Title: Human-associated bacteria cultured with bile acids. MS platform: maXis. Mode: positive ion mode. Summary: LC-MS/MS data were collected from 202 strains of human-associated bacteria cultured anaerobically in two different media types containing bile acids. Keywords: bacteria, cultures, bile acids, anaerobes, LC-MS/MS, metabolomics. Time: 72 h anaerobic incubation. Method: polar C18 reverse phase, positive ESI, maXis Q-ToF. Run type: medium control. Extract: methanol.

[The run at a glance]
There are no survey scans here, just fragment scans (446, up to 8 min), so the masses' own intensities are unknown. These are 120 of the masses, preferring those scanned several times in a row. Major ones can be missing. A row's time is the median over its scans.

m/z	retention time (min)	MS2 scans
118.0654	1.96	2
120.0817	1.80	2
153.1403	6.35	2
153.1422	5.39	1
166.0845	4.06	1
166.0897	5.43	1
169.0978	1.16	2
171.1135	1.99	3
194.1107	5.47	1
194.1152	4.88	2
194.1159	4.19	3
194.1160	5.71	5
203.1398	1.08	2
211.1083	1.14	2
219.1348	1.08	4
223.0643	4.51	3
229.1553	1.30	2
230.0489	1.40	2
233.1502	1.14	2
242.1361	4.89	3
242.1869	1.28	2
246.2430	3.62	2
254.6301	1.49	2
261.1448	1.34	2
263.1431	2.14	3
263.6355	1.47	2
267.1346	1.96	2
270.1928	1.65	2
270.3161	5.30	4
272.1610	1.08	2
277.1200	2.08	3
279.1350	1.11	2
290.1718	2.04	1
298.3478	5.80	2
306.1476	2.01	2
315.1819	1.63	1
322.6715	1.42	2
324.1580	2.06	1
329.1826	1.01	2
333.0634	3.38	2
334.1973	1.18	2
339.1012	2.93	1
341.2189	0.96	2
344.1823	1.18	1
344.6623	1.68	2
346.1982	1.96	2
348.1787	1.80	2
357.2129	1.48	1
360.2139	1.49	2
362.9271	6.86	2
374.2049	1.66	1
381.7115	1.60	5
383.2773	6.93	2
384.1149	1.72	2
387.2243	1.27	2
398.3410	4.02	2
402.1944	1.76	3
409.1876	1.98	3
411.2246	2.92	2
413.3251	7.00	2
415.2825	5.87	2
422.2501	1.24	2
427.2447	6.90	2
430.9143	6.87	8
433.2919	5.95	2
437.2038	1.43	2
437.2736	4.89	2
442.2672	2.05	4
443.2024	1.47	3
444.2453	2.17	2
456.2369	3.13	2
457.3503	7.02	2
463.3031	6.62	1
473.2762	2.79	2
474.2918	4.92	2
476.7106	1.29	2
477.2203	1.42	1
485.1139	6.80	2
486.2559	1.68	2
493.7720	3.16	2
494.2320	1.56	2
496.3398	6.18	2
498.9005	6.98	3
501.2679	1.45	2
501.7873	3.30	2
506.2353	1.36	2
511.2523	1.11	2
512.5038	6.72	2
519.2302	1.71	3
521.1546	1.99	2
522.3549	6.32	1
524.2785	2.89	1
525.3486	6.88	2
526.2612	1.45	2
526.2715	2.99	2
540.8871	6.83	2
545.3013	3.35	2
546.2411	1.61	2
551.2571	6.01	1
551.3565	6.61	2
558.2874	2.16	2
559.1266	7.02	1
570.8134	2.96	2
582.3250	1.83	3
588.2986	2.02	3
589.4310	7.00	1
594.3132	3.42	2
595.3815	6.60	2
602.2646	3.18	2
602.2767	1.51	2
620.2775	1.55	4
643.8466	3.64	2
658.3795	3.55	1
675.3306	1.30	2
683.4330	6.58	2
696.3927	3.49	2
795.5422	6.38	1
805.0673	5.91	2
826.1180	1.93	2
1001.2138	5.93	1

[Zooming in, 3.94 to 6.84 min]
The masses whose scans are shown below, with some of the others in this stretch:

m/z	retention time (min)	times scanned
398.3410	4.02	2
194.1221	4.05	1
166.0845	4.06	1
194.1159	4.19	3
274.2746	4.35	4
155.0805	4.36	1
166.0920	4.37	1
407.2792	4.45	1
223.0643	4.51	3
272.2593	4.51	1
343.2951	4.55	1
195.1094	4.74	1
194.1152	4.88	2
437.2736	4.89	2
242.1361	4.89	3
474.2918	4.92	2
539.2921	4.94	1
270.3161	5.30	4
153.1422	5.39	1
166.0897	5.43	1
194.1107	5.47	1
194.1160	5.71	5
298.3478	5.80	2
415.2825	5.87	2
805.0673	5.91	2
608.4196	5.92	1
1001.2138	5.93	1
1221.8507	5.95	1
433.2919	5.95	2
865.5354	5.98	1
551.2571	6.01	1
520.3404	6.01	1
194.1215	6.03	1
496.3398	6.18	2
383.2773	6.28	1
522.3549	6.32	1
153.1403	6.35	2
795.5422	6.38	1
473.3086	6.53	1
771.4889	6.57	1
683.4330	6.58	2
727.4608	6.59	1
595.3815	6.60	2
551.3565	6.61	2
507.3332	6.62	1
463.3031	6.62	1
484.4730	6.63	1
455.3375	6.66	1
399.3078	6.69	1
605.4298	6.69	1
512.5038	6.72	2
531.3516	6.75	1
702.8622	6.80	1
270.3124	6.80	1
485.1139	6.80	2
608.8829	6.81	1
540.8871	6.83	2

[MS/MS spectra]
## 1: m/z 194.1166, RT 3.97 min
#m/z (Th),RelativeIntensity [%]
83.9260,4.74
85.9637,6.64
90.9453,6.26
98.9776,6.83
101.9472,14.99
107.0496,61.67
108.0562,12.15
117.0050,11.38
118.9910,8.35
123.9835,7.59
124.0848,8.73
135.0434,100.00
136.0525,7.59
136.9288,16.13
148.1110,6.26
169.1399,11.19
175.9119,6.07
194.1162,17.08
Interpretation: The ion is C11H16NO2+. This scan alone may not settle the call. Estimated probability 0.97.
Fragment ions:
107.0496 C7H7O+ (C4H9NO lost)
108.0562 C7H8O+•
135.0434 C8H7O2+ (C3H9N lost)
194.1162 C11H16NO2+ (precursor)

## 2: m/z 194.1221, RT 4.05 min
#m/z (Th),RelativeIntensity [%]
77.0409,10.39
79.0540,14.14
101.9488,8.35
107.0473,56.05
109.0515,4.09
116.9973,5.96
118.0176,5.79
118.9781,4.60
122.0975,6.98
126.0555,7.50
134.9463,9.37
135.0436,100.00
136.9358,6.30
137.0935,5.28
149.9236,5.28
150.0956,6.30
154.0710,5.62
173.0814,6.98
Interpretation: No annotation.

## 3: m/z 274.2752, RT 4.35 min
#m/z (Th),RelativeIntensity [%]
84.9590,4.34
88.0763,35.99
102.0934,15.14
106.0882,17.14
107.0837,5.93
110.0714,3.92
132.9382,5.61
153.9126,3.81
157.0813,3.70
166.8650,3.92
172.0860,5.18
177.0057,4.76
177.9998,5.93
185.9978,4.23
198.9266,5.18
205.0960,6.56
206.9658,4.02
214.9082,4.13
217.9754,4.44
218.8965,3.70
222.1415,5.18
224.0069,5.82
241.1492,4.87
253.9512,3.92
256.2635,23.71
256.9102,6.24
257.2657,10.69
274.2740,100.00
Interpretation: Tentative composition C16H36NO2+.

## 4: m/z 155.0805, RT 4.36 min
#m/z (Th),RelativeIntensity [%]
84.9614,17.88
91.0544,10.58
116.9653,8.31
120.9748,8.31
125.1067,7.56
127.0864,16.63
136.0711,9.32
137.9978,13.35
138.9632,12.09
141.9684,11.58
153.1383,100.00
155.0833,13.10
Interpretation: Neutral losses: CO to 127.0864.

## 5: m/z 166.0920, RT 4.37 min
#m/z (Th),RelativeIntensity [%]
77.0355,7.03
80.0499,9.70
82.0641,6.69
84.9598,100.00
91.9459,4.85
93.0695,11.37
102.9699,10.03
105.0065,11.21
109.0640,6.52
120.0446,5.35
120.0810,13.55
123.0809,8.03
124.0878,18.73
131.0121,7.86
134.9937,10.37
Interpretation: No annotation.

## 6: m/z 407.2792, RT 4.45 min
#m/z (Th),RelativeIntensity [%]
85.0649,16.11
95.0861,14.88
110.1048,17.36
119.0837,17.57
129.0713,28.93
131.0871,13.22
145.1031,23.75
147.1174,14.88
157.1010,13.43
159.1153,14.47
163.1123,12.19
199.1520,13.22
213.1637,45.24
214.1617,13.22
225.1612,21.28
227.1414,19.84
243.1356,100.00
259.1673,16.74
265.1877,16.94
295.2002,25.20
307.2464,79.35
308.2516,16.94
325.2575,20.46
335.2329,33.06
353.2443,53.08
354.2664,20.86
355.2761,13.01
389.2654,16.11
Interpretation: The ion is C24H39O5+. Some main peaks are unassigned, so the spectrum may be mixed.

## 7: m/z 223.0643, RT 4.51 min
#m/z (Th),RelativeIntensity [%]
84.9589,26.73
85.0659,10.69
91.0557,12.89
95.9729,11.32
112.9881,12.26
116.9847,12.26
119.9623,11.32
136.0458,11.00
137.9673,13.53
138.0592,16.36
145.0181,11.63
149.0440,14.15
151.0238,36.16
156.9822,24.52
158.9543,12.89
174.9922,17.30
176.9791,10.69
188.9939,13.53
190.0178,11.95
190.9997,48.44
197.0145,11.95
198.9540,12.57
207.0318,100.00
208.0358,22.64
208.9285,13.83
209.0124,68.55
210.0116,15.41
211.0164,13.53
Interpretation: Tentative composition C9H19S3+. This scan alone may not settle the call. Some main peaks are unassigned, so the spectrum may be mixed.

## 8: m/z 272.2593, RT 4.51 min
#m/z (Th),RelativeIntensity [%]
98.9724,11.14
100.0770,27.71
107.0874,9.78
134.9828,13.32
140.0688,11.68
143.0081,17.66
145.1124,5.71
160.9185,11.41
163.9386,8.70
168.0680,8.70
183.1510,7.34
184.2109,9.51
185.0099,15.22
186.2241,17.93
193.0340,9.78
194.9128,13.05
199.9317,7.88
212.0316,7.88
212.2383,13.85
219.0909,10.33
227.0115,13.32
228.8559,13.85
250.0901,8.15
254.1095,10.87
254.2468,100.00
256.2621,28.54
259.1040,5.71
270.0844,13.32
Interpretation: The ion is C16H34NO2+.

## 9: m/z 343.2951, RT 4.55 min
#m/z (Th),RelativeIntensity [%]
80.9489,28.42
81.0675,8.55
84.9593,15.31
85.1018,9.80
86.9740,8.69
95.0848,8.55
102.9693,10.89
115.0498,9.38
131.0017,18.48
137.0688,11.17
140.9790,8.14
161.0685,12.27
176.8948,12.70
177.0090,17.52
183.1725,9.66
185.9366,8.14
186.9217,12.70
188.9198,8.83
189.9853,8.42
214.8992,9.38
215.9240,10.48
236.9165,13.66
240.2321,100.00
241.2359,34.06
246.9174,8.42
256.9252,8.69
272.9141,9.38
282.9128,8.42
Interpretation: Tentative composition C19H39N2O3+. Some main peaks are unassigned, so the spectrum may be mixed.

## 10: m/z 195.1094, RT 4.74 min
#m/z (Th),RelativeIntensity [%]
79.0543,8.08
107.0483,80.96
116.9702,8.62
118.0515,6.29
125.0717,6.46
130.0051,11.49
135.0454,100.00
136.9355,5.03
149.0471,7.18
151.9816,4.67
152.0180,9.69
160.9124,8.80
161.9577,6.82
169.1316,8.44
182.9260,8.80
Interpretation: Not annotated.

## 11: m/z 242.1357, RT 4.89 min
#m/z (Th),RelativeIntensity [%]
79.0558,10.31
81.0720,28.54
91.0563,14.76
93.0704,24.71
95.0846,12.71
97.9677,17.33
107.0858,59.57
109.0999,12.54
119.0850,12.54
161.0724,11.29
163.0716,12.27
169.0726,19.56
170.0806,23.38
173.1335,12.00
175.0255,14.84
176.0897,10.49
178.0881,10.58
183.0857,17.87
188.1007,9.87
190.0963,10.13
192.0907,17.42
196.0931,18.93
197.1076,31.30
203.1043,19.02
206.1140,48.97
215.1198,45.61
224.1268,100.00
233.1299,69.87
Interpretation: Neutral losses: 2 H2O to 206.1140, C2H6O to 196.0931.

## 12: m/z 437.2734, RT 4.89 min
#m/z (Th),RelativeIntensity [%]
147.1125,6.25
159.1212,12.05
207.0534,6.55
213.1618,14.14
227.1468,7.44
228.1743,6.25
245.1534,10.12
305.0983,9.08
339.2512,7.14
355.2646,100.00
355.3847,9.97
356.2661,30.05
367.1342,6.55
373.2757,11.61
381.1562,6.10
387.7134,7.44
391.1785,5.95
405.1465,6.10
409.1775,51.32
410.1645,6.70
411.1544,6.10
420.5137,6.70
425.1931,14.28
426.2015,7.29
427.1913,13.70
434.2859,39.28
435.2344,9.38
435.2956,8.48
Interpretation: Tentative composition C25H41O4S+. This scan alone may not settle the call. Some main peaks are unassigned, so the spectrum may be mixed.

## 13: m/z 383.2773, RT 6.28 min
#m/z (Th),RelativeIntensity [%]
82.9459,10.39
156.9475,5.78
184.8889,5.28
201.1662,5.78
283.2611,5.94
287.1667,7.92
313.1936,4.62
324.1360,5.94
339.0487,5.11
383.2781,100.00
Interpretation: Tentative composition C20H40NaO5+. Another ion of the same compound would help confirm this.

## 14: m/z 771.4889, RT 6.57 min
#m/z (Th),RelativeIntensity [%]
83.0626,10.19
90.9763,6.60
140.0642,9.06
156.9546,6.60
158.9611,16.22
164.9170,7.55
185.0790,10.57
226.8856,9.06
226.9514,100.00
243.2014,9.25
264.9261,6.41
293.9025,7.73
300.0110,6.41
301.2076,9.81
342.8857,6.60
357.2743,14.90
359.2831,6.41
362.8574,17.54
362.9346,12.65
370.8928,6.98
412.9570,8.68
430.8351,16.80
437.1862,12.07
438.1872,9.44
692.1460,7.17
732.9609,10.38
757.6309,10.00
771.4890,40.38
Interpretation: Tentative composition C40H72N2O10P+. This scan alone may not settle the call. Some main peaks are unassigned, so the spectrum may be mixed.

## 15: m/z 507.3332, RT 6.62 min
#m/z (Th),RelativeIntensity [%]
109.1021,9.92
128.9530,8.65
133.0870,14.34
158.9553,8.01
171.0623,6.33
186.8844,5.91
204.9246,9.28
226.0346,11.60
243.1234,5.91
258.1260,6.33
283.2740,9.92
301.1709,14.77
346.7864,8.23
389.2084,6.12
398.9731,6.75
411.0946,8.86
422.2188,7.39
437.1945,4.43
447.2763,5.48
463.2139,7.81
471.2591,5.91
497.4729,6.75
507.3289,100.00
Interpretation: Tentative composition C29H47O7+. This scan alone may not settle the call.

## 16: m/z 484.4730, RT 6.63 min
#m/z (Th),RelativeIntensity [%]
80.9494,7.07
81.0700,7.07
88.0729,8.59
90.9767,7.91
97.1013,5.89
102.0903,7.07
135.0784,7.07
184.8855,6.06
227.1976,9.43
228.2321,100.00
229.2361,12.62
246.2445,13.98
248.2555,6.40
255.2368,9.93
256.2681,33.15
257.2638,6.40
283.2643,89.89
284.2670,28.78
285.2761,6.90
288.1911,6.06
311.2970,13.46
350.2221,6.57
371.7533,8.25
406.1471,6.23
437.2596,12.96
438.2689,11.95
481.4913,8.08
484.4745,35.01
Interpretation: The ion is C30H62NO3+. This scan alone may not settle the call. Estimated probability 0.94.
Fragment ions:
81.0700 C6H9+
97.1013 C7H13+
228.2321 C14H30NO+
283.2643 C18H35O2+
484.4745 C30H62NO3+ (precursor)

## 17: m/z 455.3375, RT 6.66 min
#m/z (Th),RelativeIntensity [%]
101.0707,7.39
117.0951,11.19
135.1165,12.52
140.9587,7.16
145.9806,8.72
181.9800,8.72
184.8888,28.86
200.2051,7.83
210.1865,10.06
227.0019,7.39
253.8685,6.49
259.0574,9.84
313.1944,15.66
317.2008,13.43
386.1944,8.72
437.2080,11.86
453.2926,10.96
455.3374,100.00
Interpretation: Fragments with one fitting formula: 135.1165 C10H15+, 101.0707 C4H9N2O+.

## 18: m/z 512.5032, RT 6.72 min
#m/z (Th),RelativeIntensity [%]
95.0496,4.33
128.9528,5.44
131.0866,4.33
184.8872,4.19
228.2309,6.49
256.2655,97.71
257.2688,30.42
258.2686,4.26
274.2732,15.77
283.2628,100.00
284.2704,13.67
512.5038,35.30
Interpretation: The ion is C32H66NO3+. This scan alone may not settle the call. Estimated probability 0.94.
Fragment ions:
95.0496 C6H7O+
228.2309 C14H30NO+
274.2732 C16H36NO2+
283.2628 C18H35O2+
512.5038 C32H66NO3+ (precursor)

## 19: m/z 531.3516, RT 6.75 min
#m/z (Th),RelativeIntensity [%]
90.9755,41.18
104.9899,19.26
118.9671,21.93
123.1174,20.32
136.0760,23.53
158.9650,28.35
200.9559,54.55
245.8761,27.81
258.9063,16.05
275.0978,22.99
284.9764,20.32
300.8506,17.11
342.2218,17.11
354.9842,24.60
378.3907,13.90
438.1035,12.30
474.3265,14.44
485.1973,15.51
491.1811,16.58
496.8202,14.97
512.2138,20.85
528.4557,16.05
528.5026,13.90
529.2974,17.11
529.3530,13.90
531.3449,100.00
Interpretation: Fragments with one fitting formula: 136.0760 C8H10NO+, 123.1174 C9H15+. Possible markers: 136.0760 (tyrosine immonium).

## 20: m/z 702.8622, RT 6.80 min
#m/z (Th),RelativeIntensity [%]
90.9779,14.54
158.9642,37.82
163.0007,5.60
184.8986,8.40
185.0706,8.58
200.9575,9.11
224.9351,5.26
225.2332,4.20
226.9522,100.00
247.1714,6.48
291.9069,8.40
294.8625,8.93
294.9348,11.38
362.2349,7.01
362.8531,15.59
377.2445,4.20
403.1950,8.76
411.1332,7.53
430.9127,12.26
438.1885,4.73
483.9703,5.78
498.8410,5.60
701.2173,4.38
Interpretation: Likely salt cluster ion. Estimated probability 0.62.

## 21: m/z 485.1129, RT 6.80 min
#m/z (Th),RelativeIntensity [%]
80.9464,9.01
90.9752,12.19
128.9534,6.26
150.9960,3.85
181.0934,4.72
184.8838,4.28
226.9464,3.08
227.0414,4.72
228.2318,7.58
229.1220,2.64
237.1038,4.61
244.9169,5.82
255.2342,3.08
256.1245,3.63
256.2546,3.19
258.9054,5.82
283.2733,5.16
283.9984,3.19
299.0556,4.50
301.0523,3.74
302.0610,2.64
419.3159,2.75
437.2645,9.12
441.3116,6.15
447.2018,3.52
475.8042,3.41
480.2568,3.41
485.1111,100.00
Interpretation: Tentative composition C23H21F3N2NaO3S+. Another ion of the same compound would help confirm this.

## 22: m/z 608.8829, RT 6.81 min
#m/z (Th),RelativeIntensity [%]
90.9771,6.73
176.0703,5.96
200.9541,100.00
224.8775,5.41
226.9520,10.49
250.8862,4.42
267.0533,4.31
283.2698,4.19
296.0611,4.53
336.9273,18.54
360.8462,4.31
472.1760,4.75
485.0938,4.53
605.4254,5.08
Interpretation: Likely inorganic or metal-containing ion. Estimated probability 0.80.

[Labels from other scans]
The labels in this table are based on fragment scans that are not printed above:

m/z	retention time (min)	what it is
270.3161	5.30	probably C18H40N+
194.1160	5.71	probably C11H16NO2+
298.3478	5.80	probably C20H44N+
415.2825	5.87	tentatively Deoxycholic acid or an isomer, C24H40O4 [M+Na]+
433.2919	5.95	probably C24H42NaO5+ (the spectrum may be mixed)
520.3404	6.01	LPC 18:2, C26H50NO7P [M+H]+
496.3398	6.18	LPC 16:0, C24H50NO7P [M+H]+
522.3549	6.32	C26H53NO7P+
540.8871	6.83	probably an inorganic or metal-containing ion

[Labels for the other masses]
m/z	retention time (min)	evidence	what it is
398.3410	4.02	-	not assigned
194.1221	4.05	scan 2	not assigned
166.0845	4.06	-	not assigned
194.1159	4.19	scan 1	probably C11H16NO2+
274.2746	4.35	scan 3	tentatively C16H36NO2+
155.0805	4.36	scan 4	not assigned
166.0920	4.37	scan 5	not assigned
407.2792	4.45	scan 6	probably C24H39O5+ (the spectrum may be mixed)
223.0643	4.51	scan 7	tentatively C9H19S3+ (the spectrum may be mixed)
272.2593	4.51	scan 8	probably C16H34NO2+
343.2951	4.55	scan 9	tentatively C19H39N2O3+ (the spectrum may be mixed)
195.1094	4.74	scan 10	not assigned
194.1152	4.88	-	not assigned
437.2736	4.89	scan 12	tentatively C25H41O4S+ (the spectrum may be mixed)
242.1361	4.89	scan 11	not assigned
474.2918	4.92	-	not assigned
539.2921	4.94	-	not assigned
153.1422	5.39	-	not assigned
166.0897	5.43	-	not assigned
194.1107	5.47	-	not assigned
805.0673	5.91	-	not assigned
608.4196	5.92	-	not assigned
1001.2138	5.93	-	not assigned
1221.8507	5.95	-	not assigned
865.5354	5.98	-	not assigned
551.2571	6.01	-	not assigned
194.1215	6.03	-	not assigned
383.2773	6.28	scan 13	tentatively C20H40NaO5+
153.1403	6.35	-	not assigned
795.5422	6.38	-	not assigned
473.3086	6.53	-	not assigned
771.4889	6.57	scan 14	tentatively C40H72N2O10P+ (the spectrum may be mixed)
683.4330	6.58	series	likely a PEG-type polymer or detergent, one of a series 44.026 Da apart in neutral mass
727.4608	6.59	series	likely a PEG-type polymer or detergent, one of a series 44.026 Da apart in neutral mass
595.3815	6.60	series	likely a PEG-type polymer or detergent, one of a series 44.026 Da apart in neutral mass
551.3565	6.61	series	likely a PEG-type polymer or detergent, one of a series 44.026 Da apart in neutral mass
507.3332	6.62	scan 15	tentatively C29H47O7+, in a PEG-type series, so probably a contaminant
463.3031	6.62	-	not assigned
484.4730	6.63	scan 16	probably C30H62NO3+
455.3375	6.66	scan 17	not assigned
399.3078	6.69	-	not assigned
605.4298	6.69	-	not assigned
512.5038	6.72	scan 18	probably C32H66NO3+
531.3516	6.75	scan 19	not assigned
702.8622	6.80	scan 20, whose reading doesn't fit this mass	not assigned
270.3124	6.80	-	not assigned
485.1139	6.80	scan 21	tentatively C23H21F3N2NaO3S+
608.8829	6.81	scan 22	probably an inorganic or metal-containing ion